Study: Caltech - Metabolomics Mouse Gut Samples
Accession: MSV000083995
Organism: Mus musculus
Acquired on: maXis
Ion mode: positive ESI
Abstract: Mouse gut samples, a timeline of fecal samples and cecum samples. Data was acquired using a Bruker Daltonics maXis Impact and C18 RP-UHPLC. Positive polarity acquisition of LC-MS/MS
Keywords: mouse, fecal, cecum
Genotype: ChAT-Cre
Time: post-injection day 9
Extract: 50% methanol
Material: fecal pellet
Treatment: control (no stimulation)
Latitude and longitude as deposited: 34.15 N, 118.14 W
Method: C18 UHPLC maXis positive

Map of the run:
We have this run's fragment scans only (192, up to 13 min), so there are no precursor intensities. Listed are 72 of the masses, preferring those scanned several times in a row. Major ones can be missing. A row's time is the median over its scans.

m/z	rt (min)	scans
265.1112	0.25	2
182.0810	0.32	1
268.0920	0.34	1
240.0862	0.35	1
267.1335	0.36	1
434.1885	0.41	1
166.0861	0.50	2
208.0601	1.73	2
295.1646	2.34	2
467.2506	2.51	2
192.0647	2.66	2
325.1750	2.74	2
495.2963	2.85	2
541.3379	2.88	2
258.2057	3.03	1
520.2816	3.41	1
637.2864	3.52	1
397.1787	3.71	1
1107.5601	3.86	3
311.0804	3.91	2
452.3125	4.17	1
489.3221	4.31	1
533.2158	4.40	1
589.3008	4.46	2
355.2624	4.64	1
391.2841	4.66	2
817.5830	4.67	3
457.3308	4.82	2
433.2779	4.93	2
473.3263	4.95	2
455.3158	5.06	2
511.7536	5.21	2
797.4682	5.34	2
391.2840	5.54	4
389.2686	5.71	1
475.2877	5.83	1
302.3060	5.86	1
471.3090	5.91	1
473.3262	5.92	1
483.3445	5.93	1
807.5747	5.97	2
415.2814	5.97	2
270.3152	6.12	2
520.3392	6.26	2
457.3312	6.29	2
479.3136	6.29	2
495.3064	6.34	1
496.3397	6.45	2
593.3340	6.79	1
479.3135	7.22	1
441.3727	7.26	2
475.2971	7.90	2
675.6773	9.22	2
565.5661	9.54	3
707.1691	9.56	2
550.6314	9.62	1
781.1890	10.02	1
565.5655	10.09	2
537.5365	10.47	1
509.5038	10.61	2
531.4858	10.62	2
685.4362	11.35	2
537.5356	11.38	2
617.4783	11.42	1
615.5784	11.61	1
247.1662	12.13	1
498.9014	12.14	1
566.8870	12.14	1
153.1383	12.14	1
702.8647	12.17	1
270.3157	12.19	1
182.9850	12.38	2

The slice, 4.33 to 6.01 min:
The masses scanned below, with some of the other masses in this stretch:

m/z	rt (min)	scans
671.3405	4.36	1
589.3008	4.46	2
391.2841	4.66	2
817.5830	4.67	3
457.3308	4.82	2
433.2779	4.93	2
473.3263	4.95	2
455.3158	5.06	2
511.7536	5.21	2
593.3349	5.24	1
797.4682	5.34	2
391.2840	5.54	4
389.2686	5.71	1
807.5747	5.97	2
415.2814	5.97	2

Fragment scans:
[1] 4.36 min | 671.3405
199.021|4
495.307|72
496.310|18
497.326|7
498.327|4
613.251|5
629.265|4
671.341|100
Ion C35H52NaO11+, likely [M+Na]+ of C35H52O11; structure open. Confidence 0.84.
Peaks: m/z 199.021 C6H8NaO6+ | m/z 495.307 C29H44NaO5+ (C6H8O6 lost) | m/z 497.326 C31H45O5+ (C4H7NaO6 lost) | m/z 671.341 C35H52NaO11+ precursor

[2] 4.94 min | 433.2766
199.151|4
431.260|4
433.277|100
Tentative composition C20H42NaO8+. This ion alone may not settle the call.

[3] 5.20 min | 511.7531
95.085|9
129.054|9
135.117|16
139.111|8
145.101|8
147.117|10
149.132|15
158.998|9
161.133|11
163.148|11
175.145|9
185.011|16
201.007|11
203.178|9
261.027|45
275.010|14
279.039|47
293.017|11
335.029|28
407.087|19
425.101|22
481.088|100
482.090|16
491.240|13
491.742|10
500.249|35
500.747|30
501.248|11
By mass alone: 163.148 C12H19+, 161.133 C12H17+, 149.132 C11H17+, 147.117 C11H15+, 145.101 C11H13+, 135.117 C10H15+, 95.085 C7H11+.

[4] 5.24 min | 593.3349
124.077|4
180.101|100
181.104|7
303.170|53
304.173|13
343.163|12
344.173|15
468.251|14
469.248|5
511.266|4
Tentatively Urobilinogen, CCC1=C(C)C(Cc2[nH]c(Cc3[nH]c(CC4NC(=O)C(C)=C4CC)c(C)c3CCC(=O)O)c(CCC(=O)O)c2C)NC1=O (C33H44N4O6, [M+H]+). Confidence 0.65. Class: Tetrapyrroles and derivatives.
Chance of each structure for C33H44N4O6 [M+H]+: Urobilinogen, CCC1=C(C)C(Cc2[nH]c(Cc3[nH]c(CC4NC(=O)C(C)=C4CC)c(C)c3CCC(=O)O)c(CCC(=O)O)c2C)NC1=O 65% | CCC1=C(C)C(Cc2[nH]c(Cc3[nH]c(CC4NC(=O)C(CC)=C4C)c(C)c3CCC(=O)O)c(CCC(=O)O)c2C)NC1=O 6% | other 29%
Peaks: m/z 180.101 C10H14NO2+ | m/z 303.170 C17H23N2O3+ | m/z 344.173 C19H24N2O4+• | m/z 469.248 C30H33N2O3+

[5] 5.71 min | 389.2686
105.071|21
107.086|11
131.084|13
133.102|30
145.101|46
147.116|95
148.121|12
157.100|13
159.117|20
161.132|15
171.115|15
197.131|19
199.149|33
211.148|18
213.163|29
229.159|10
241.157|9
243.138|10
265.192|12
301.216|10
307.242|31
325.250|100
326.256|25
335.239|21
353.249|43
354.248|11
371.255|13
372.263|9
Tentative composition C24H37O4+. This ion alone may not settle the call.

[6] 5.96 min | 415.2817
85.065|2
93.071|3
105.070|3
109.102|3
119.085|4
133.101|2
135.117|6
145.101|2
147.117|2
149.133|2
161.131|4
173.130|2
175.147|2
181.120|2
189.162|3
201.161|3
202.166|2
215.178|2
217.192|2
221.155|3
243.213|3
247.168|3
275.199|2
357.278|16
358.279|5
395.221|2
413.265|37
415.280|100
Composition C24H40NaO4+; not identified further. May be an in-source fragment.

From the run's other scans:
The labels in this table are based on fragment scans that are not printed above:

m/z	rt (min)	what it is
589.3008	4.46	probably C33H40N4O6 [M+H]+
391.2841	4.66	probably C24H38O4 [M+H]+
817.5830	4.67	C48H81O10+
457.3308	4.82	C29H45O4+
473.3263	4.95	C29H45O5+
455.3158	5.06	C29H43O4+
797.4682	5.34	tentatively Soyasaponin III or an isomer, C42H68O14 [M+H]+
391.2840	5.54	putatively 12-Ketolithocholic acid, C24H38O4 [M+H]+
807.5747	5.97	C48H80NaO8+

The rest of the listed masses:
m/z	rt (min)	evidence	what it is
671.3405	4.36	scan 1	probably C35H52O11 [M+Na]+
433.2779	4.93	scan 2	tentatively C20H42NaO8+
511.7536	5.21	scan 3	unlabelled
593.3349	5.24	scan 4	tentatively Urobilinogen, C33H44N4O6 [M+H]+
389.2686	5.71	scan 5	tentatively C24H37O4+
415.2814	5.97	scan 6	probably C24H40NaO4+